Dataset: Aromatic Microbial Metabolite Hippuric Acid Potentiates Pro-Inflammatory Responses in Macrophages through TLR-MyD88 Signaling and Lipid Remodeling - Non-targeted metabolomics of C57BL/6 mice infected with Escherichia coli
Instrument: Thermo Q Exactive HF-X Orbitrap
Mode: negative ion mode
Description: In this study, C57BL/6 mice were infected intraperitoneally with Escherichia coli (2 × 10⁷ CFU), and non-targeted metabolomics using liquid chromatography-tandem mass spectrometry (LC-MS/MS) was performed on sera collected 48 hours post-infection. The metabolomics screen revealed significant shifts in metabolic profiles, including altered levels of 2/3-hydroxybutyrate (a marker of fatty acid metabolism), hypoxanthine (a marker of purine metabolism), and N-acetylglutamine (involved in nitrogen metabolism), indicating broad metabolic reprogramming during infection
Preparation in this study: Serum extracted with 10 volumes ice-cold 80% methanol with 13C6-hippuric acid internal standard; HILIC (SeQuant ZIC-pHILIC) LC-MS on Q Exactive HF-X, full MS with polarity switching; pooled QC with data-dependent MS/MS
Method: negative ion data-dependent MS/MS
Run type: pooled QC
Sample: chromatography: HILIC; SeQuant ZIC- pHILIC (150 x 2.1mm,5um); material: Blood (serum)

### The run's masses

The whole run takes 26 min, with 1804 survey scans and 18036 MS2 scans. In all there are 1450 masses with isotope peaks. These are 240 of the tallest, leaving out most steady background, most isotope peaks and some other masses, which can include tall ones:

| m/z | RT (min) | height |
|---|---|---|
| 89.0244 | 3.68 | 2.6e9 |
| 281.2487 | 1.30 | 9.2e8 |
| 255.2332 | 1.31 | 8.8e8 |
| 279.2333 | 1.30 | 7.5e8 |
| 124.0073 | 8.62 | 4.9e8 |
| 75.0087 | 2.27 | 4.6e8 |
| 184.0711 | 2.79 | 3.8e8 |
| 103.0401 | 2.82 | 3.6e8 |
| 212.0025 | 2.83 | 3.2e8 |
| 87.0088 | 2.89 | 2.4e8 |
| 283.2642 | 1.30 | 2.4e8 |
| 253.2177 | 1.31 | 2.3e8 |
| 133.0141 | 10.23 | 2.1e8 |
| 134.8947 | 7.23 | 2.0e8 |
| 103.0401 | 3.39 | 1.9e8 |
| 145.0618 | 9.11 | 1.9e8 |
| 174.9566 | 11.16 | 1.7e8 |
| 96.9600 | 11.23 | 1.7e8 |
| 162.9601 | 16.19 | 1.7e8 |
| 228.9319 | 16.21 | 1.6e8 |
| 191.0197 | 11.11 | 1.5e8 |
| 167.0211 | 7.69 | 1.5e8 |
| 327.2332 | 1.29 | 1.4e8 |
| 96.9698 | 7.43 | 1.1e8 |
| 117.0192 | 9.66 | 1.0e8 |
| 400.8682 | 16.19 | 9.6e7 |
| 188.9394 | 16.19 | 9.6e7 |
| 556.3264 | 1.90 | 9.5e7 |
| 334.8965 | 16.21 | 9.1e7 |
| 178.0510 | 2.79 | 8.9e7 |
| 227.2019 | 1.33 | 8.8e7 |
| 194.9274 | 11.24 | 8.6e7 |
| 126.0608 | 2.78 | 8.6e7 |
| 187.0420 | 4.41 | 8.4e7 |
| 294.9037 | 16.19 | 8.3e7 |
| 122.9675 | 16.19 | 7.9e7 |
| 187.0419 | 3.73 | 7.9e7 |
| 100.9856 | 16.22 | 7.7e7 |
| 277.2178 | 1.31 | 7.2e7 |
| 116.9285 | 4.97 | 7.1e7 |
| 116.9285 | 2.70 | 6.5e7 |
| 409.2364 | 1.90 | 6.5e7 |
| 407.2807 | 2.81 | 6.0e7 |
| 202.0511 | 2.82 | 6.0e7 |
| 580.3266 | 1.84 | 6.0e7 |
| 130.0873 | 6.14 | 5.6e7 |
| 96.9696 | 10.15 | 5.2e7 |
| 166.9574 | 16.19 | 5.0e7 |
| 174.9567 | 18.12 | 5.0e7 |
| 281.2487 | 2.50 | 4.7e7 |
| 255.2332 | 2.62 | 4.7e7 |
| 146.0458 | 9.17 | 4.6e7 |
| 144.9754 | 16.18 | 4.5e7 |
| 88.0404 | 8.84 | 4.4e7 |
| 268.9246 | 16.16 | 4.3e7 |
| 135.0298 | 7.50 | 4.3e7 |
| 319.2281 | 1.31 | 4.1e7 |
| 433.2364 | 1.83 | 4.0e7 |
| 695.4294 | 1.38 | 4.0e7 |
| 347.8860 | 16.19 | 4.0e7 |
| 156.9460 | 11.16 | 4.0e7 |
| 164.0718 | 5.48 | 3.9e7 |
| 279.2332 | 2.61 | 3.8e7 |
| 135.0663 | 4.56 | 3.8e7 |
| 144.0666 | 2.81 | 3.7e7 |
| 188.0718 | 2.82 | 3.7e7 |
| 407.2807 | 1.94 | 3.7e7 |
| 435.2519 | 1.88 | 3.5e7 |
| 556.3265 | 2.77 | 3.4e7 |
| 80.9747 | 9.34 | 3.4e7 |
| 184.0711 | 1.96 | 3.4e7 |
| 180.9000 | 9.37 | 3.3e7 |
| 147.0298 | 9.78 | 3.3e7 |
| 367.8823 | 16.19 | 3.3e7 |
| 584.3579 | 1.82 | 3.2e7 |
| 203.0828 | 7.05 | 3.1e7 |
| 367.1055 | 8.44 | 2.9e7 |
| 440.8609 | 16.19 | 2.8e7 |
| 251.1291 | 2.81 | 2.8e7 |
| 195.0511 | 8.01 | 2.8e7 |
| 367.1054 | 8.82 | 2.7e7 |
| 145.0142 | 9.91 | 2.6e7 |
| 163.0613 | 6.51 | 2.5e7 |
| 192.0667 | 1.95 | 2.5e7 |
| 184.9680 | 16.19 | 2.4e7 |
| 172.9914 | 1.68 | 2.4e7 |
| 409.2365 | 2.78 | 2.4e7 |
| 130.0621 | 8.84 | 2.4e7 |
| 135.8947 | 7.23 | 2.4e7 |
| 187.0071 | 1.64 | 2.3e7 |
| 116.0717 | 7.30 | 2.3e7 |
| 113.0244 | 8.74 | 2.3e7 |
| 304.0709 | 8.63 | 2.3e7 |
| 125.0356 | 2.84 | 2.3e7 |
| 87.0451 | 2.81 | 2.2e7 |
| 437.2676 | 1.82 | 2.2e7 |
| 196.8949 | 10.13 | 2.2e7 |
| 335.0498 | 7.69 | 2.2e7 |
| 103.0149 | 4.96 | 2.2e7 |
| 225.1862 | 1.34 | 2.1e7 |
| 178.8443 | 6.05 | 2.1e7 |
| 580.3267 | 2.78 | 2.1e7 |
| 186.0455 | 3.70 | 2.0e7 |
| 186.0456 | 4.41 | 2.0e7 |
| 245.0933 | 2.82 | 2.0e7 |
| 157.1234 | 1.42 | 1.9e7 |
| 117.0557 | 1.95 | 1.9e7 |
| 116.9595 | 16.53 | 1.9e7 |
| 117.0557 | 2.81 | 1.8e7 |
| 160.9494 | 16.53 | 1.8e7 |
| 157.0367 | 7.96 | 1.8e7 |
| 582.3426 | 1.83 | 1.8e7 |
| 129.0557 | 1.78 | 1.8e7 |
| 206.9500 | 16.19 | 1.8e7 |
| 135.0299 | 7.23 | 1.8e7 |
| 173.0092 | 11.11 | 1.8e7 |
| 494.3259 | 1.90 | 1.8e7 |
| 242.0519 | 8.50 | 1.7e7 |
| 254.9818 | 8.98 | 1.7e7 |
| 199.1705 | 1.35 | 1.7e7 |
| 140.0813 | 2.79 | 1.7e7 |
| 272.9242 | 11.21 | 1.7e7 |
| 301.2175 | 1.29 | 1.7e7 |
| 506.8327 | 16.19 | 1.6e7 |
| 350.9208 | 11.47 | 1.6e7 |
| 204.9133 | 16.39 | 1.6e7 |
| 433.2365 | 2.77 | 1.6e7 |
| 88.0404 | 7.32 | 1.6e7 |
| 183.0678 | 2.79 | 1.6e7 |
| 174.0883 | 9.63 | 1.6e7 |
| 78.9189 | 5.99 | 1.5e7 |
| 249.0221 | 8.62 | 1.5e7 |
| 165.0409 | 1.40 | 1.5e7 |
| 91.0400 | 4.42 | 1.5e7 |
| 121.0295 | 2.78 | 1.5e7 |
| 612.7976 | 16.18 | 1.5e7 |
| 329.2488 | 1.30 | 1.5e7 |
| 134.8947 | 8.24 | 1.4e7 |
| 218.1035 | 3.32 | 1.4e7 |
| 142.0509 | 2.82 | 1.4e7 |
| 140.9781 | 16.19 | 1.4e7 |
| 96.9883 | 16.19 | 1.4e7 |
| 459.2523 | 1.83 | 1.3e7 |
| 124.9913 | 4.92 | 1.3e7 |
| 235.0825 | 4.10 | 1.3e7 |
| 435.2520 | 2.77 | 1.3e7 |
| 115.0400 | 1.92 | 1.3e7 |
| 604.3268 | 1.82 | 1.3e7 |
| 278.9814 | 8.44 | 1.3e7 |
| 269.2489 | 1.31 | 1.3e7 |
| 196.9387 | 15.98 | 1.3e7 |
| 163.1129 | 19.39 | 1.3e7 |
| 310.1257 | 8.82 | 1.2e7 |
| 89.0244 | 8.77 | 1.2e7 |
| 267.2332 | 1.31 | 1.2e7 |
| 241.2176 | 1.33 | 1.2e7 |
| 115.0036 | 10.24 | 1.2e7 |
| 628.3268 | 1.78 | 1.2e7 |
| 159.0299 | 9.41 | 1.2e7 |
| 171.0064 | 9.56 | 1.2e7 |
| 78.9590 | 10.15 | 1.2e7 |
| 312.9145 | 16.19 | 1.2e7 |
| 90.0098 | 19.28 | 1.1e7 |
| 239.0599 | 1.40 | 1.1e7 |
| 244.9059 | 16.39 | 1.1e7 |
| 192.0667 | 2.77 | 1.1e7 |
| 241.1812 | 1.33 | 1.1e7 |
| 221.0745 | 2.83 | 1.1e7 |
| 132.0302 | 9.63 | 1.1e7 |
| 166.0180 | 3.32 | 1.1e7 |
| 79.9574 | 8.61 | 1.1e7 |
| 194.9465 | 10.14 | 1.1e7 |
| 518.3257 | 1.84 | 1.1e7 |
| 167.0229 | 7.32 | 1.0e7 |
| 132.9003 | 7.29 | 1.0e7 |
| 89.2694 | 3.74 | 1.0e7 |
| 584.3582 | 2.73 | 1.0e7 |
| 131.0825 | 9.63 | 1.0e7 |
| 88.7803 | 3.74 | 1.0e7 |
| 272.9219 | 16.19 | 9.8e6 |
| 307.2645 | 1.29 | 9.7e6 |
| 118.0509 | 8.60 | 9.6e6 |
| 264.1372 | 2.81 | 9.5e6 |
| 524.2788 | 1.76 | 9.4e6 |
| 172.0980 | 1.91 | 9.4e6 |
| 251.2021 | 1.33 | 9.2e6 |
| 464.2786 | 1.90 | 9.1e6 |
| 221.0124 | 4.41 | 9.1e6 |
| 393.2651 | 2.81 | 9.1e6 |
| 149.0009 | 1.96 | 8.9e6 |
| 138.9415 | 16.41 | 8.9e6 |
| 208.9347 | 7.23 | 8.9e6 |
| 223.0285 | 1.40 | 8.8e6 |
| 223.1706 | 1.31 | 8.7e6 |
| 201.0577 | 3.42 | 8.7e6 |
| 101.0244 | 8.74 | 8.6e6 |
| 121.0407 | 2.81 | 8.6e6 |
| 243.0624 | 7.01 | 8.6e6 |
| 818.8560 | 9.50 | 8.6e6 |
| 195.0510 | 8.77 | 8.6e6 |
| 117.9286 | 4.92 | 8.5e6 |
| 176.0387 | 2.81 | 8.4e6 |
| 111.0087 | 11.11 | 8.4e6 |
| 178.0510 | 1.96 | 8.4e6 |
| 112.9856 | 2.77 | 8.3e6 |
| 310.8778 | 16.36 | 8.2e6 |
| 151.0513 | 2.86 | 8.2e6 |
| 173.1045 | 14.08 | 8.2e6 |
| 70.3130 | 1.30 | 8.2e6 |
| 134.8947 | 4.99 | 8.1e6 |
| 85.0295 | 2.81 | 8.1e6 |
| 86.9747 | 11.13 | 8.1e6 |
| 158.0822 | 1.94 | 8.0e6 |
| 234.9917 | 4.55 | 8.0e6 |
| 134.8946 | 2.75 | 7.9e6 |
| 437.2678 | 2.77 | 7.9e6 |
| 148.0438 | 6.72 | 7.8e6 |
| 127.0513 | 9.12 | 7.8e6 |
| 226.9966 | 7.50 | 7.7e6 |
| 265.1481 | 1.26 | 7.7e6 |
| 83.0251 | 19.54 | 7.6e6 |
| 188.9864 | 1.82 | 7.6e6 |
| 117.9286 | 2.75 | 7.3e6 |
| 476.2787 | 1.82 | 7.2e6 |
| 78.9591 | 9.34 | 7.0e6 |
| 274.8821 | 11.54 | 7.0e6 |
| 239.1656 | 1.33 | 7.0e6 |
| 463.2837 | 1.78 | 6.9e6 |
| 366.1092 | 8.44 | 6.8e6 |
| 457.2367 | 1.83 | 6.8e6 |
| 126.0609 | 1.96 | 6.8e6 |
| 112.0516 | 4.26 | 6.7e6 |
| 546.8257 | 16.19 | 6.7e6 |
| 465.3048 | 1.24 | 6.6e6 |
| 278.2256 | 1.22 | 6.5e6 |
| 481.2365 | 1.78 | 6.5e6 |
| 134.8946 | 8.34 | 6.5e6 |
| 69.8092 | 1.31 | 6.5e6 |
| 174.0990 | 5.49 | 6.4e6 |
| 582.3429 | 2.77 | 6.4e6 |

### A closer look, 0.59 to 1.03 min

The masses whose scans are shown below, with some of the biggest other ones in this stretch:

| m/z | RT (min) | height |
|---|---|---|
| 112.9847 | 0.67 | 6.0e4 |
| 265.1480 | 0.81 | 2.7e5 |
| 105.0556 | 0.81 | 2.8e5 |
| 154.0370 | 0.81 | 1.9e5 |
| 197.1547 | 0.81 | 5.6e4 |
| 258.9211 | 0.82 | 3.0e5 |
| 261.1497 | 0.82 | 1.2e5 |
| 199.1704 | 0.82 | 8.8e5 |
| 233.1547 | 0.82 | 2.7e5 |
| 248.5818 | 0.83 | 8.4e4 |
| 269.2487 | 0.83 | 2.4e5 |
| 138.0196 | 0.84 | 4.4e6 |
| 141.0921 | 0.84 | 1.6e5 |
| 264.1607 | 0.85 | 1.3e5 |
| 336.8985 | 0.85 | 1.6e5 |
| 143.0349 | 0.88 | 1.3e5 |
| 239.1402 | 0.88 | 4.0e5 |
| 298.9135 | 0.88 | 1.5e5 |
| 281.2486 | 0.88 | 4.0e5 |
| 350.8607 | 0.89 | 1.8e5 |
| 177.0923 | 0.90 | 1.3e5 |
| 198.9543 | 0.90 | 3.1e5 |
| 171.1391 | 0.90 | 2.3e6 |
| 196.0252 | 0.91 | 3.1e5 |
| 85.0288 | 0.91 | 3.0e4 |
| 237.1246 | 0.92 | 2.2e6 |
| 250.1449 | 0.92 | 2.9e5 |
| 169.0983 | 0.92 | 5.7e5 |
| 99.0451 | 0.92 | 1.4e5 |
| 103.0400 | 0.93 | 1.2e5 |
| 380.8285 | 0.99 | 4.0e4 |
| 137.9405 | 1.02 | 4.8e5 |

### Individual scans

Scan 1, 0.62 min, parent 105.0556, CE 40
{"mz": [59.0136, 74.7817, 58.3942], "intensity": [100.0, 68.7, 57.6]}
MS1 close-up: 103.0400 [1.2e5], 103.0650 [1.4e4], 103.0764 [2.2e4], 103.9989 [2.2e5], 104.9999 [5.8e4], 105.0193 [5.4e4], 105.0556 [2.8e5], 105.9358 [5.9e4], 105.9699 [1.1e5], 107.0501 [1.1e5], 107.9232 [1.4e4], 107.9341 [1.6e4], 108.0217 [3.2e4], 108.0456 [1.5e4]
Composition C4H9O3-; not identified further. A better scan would help confirm this. Much of the strong signal is not assigned to this ion.

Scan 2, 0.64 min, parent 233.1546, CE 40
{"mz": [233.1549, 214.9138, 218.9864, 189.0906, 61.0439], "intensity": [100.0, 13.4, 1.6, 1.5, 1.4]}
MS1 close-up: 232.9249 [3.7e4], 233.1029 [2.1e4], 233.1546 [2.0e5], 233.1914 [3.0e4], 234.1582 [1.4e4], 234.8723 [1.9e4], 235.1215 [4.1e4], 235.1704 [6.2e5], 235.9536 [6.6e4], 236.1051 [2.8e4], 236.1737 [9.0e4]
Composition C15H21O2-; not identified further. A better scan would help confirm this.

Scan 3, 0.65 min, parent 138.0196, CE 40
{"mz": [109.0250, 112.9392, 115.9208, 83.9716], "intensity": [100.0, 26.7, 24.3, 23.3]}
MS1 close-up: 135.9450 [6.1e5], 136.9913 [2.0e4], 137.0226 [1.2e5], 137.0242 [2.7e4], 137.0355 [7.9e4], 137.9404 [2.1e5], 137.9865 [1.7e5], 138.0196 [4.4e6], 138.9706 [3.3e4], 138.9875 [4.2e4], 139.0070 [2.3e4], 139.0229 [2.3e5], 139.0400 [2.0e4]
Ion formula probably C6H4NO3-. Much of the strong signal is not assigned to this ion.

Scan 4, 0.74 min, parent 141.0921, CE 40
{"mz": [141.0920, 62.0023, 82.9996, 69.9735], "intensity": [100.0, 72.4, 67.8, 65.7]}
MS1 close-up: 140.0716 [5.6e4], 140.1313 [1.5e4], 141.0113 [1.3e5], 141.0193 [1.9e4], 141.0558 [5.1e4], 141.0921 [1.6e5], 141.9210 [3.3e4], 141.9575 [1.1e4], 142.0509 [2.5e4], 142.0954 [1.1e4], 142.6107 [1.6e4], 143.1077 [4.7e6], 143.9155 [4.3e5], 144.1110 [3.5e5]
Ion formula probably C8H13O2-. The spectrum may be mixed.

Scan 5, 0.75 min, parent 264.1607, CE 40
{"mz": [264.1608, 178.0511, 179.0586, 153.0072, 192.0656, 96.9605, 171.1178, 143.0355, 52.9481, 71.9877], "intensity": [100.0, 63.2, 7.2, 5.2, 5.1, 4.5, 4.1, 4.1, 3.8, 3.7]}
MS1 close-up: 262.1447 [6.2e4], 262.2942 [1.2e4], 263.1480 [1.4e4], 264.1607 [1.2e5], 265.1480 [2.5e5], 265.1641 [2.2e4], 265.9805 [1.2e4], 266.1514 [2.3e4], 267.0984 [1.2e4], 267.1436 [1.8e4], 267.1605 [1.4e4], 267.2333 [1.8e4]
C15H22NO3-; most likely C15H23NO3 as [M-H]-. No structure assigned. Estimated probability 0.97.
Fragment ions:
171.1178 = C13H15- (C2H7NO3 lost)
178.0511 = C9H8NO3- (C6H14 lost)
179.0586 = C9H9NO3-•
264.1608 = C15H22NO3- precursor

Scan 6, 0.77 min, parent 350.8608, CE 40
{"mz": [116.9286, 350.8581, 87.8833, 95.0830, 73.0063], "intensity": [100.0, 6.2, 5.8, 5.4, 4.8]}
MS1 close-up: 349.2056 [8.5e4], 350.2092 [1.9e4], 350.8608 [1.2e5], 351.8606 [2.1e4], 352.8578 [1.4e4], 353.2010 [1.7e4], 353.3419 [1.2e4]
Reads as inorganic or metal-containing ion. Estimated probability 0.65.

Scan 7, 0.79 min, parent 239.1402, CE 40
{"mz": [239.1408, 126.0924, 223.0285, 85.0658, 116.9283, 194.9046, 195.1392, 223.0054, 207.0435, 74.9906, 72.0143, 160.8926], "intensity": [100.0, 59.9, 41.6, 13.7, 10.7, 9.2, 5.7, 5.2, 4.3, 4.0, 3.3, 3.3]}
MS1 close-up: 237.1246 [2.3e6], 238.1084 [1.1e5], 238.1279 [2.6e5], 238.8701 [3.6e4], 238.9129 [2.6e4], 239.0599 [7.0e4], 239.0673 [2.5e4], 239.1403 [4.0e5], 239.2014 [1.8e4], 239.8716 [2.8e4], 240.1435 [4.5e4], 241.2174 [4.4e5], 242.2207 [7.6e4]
Ion formula probably C12H19N2O3-. Estimated probability 0.62.
Fragment ions:
85.0658 = C5H9O-
126.0924 = C7H12NO-
239.1408 = C12H19N2O3- precursor

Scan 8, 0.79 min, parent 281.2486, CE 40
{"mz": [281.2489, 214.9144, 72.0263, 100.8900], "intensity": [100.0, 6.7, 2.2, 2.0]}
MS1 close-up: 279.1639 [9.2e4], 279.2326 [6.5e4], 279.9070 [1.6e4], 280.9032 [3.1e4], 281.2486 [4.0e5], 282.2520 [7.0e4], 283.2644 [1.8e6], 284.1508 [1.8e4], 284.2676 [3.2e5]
Ion formula probably C18H33O2-.

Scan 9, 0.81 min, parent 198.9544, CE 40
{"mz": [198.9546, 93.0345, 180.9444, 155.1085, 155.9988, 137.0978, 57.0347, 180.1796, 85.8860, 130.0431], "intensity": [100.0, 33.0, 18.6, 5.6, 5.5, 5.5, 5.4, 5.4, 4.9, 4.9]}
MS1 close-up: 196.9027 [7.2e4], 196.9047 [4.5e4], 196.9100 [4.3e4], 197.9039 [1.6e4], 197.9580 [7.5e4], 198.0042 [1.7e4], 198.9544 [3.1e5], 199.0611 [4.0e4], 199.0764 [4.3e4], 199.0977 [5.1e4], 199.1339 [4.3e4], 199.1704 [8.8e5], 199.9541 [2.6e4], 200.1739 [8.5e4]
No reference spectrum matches. No formula scored well. Mass differences fit H2O to 180.9444. The spectrum may be mixed.

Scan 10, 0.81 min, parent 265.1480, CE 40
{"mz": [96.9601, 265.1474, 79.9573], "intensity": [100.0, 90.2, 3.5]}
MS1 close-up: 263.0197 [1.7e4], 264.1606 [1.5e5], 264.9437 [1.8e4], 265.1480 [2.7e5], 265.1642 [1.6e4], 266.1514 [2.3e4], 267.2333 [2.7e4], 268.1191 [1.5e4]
C12H25O4S-; most likely C12H26O4S as [M-H]-. No structure assigned. Estimated probability 0.85. Class: Organic sulfuric acids and derivatives.
Fragment ions:
96.9601 = HO4S-
265.1474 = C12H25O4S- precursor

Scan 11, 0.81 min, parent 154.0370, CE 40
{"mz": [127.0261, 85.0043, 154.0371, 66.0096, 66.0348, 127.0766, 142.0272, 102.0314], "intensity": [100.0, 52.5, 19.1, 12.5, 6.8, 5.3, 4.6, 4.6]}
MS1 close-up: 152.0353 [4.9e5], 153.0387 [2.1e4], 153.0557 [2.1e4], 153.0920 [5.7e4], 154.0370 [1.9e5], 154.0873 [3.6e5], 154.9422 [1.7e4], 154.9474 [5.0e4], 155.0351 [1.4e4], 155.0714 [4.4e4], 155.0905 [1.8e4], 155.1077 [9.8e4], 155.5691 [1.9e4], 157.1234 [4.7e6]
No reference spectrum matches. No formula scored well. Mass differences fit HCN to 127.0261. The spectrum may be mixed.

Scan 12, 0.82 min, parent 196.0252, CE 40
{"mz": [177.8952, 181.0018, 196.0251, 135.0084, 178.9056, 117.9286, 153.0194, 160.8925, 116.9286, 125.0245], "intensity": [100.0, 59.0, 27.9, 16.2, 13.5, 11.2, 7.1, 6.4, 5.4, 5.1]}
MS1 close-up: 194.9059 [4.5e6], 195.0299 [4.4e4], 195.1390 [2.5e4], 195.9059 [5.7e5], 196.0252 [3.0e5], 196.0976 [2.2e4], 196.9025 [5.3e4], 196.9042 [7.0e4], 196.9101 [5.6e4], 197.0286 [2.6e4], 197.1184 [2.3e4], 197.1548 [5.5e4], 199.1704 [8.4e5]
C8H6NO5-; most likely C8H7NO5 as [M-H]-. No structure assigned. The spectrum may be mixed.

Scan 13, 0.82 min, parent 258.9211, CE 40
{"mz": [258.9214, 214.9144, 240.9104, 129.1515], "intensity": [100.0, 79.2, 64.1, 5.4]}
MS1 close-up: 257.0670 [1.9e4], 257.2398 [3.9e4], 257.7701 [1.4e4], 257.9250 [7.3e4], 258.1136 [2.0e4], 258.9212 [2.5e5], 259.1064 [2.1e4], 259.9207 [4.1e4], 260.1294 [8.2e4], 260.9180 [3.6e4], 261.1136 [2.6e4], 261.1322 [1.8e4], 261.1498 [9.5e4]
Reads as inorganic or metal-containing ion. A better scan would help confirm this. Estimated probability 0.78.

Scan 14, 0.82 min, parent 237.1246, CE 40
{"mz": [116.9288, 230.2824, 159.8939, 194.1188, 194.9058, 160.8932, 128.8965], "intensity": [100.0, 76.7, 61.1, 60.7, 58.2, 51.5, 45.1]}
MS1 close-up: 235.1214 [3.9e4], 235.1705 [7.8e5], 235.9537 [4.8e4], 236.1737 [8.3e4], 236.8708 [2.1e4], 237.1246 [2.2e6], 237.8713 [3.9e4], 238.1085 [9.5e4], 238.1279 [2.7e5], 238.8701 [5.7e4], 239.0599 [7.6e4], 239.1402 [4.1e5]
Ion formula probably C12H17N2O3-. A better scan would help confirm this. Much of the strong signal is not assigned to this ion.

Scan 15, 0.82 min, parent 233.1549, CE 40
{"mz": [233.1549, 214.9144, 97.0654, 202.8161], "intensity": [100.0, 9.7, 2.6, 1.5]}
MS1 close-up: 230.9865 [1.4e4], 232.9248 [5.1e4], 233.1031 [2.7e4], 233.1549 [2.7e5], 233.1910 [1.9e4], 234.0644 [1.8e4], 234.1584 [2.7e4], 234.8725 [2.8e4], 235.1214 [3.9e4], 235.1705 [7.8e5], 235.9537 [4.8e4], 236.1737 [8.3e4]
Ion formula probably C15H21O2-.

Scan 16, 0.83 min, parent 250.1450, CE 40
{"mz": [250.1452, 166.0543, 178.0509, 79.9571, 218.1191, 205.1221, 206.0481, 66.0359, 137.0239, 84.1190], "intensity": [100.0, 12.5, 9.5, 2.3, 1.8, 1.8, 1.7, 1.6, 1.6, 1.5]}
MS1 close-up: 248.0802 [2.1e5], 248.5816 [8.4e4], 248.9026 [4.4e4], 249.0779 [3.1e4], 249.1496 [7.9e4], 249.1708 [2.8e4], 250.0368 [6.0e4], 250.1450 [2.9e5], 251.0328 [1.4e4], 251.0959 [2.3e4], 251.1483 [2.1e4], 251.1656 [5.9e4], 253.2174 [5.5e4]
Ion formula probably C14H20NO3-. A better scan would help confirm this.

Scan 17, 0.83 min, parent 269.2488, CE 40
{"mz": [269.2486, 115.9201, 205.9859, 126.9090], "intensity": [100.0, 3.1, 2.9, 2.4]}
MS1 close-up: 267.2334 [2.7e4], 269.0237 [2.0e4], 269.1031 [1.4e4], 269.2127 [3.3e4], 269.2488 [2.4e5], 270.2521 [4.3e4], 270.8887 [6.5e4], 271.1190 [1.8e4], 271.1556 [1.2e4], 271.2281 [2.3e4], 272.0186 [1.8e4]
Composition C17H33O2-; not identified further.

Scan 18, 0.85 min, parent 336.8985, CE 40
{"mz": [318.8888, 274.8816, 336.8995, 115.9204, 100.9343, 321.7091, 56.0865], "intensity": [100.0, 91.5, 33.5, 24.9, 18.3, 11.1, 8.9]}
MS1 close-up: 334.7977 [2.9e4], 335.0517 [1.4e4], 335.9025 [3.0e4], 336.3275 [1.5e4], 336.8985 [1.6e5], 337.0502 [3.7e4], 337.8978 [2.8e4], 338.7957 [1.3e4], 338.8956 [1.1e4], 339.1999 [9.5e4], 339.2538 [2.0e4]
Reads as inorganic or metal-containing ion. Estimated probability 0.80.

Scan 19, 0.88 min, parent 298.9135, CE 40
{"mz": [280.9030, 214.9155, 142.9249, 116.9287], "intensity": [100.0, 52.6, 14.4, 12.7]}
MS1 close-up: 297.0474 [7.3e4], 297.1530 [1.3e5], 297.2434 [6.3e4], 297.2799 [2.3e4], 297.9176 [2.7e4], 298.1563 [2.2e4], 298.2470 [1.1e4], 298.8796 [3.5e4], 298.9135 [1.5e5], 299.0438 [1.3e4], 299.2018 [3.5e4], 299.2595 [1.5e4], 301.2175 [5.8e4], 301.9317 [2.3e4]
Reads as inorganic or metal-containing ion. Estimated probability 0.80.

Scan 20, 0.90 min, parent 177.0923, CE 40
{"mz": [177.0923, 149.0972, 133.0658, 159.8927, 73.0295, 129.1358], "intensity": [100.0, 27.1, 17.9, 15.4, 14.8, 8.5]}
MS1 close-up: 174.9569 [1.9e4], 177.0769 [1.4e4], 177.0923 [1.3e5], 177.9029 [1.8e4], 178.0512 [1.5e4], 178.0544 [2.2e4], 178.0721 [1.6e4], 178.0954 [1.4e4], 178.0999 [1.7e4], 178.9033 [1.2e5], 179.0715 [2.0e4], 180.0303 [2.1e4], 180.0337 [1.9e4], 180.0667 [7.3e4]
Composition C11H13O2-; not identified further. Estimated probability 0.99.
Fragment ions:
73.0295 = C3H5O2-
133.0658 = C9H9O- (C2H4O lost)
149.0972 = C10H13O- (CO lost)
177.0923 = C11H13O2- precursor

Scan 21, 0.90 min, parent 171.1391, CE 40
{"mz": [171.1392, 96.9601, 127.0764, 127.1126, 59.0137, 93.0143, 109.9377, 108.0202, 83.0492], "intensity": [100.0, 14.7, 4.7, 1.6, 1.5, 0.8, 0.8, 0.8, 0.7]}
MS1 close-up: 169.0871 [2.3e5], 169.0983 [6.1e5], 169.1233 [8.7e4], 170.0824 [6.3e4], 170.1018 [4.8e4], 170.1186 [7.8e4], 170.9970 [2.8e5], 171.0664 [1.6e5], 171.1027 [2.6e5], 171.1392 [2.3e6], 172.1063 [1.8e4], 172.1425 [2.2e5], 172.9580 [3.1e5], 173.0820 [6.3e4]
C10H19O2-; most likely C10H20O2 as [M-H]-. No structure assigned.

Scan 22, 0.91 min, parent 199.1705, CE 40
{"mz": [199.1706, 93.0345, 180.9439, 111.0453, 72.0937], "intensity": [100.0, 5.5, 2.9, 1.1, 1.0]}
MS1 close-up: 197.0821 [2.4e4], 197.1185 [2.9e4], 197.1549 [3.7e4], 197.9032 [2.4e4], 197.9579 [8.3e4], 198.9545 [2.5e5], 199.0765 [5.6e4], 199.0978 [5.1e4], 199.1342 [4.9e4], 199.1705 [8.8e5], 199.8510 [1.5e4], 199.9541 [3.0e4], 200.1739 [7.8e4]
Composition C12H23O2-; not identified further.

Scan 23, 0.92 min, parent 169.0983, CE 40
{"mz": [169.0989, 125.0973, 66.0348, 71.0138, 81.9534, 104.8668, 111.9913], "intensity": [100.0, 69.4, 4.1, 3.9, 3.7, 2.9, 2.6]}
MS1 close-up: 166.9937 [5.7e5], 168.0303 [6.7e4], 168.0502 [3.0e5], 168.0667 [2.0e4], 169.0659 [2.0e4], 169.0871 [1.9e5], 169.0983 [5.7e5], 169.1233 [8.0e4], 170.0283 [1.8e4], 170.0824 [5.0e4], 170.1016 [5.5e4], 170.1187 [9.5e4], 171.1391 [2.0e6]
Composition C8H13N2O2-; not identified further.

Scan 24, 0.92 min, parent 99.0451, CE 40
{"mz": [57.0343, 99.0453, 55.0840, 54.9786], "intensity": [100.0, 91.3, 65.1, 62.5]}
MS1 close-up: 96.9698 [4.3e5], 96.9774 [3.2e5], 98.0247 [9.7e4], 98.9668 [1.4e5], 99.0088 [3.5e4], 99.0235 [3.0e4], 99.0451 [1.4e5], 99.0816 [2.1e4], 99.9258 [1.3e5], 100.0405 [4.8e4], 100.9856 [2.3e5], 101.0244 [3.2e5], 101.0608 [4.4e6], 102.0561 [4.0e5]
C5H7O2-; most likely C5H8O2 as [M-H]-. No structure assigned. The spectrum may be mixed.

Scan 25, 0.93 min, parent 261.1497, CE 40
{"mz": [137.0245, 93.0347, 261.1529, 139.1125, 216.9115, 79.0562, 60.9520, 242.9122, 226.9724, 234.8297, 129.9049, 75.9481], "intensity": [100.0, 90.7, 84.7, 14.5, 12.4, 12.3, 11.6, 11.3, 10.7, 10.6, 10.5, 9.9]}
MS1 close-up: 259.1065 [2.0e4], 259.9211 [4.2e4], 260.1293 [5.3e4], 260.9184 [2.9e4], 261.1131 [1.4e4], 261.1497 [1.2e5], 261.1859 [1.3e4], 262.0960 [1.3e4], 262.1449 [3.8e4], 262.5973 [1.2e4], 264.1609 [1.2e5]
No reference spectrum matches. Tentative formulas, best first: C16H21O3-, score 0.86. If right, neutral C16H22O3, [M-H]-. If C16H21O3-: fragment formulas: 139.1125 C9H15O-, 137.0245 C7H5O3-, 93.0347 C6H5O-, 79.0562 C6H7-.

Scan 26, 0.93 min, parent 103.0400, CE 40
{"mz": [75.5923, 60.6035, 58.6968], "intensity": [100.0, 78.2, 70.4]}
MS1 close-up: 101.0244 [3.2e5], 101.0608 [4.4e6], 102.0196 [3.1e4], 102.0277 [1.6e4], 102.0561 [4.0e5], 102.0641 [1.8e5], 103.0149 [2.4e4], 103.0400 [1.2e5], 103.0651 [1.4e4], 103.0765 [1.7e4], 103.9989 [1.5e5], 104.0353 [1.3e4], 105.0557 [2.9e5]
Ion formula probably C4H7O3-. Another ion of the same compound would help confirm this. Much of the strong signal is not assigned to this ion.

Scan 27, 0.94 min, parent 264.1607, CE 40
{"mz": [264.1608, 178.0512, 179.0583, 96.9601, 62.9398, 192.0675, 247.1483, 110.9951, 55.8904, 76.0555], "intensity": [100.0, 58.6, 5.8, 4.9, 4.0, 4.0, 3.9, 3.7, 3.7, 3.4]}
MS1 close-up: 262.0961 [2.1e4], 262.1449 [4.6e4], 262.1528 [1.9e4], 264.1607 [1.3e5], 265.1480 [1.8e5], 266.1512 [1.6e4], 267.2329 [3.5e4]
Ion formula probably C15H22NO3-. Estimated probability 0.64.
Fragment ions:
178.0512 = C9H8NO3- (C6H14 lost)
192.0675 = C10H10NO3- (C5H12 lost)
264.1608 = C15H22NO3- precursor

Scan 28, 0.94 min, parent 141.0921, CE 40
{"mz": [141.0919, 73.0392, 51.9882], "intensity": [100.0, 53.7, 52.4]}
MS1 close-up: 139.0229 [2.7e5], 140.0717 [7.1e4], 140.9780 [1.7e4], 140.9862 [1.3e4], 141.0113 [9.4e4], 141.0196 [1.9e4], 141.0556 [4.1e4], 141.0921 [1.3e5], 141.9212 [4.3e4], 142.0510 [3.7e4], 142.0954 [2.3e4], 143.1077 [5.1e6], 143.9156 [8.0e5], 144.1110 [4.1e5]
Composition C8H13O2-; not identified further. Possibly formed in the source. The spectrum may be mixed.

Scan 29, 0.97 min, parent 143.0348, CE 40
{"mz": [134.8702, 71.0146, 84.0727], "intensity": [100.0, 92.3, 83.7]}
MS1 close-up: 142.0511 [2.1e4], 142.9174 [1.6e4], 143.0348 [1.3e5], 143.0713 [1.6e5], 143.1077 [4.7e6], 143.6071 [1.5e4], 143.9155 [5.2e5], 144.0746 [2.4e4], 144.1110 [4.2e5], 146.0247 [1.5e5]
Ion formula probably C6H7O4-. The spectrum may be mixed.

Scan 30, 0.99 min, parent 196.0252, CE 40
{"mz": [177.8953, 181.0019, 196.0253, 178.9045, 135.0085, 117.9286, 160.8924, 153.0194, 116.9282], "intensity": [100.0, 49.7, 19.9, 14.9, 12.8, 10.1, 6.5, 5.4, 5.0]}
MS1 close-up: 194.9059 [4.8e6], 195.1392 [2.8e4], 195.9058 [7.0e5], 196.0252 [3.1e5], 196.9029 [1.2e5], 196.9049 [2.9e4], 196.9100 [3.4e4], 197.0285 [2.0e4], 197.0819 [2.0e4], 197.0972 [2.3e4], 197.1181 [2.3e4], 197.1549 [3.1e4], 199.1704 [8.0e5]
C8H6NO5-; most likely C8H7NO5 as [M-H]-. No structure assigned. The spectrum may be mixed.

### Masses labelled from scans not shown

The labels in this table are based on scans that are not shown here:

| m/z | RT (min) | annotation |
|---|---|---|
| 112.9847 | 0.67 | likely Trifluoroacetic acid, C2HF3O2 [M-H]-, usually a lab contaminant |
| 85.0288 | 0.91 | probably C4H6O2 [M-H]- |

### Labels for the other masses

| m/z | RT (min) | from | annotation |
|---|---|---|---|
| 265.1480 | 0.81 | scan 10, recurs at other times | probably C12H26O4S [M-H]- (perhaps background, or a peak's tail) |
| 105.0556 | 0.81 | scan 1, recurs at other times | probably C4H9O3- (the spectrum may be mixed) (perhaps background, or a peak's tail) |
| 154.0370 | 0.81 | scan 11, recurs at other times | unassigned (perhaps background, or a peak's tail) |
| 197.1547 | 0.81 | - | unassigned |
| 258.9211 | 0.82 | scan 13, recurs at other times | probably an inorganic or metal-containing ion (perhaps background, or a peak's tail) |
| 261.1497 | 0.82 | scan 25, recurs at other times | unassigned (perhaps background, or a peak's tail) |
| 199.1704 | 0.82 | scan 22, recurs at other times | probably C12H23O2- (perhaps background, or a peak's tail) |
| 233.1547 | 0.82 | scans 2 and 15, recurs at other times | probably C15H21O2- (perhaps background, or a peak's tail) |
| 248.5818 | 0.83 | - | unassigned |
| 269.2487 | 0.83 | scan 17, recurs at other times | probably C17H33O2- (perhaps background, or a peak's tail) |
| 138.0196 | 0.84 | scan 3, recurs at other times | tentatively C6H4NO3- (the spectrum may be mixed) (perhaps background, or a peak's tail) |
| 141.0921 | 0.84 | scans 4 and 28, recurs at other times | tentatively C8H13O2- (the spectrum may be mixed) (perhaps background, or a peak's tail) |
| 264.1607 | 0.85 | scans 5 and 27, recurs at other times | probably C15H23NO3 [M-H]- (perhaps background, or a peak's tail) |
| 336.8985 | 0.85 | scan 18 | probably an inorganic or metal-containing ion |
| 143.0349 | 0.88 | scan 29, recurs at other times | tentatively C6H7O4- (the spectrum may be mixed) (perhaps background, or a peak's tail) |
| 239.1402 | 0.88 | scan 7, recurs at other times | tentatively C12H19N2O3- (perhaps background, or a peak's tail) |
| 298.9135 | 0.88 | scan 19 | probably an inorganic or metal-containing ion |
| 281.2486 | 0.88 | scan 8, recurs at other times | tentatively C18H33O2- (perhaps background, or a peak's tail) |
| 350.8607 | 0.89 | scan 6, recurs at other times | probably an inorganic or metal-containing ion (perhaps background, or a peak's tail) |
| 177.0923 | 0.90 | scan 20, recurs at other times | C11H13O2- (perhaps background, or a peak's tail) |
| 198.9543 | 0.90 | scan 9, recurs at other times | unassigned (perhaps background, or a peak's tail) |
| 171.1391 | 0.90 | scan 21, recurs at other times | probably C10H20O2 [M-H]- (perhaps background, or a peak's tail) |
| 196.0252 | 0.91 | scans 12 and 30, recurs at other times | probably C8H7NO5 [M-H]- (the spectrum may be mixed) (perhaps background, or a peak's tail) |
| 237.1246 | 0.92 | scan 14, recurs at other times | tentatively C12H17N2O3- (the spectrum may be mixed) (perhaps background, or a peak's tail) |
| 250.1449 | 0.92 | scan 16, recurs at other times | tentatively C14H20NO3- (perhaps background, or a peak's tail) |
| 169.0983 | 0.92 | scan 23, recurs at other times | probably C8H13N2O2- (perhaps background, or a peak's tail) |
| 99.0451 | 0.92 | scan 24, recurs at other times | probably C5H8O2 [M-H]- (the spectrum may be mixed) (perhaps background, or a peak's tail) |
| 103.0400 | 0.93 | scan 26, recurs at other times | tentatively C4H7O3- (the spectrum may be mixed) (perhaps background, or a peak's tail) |
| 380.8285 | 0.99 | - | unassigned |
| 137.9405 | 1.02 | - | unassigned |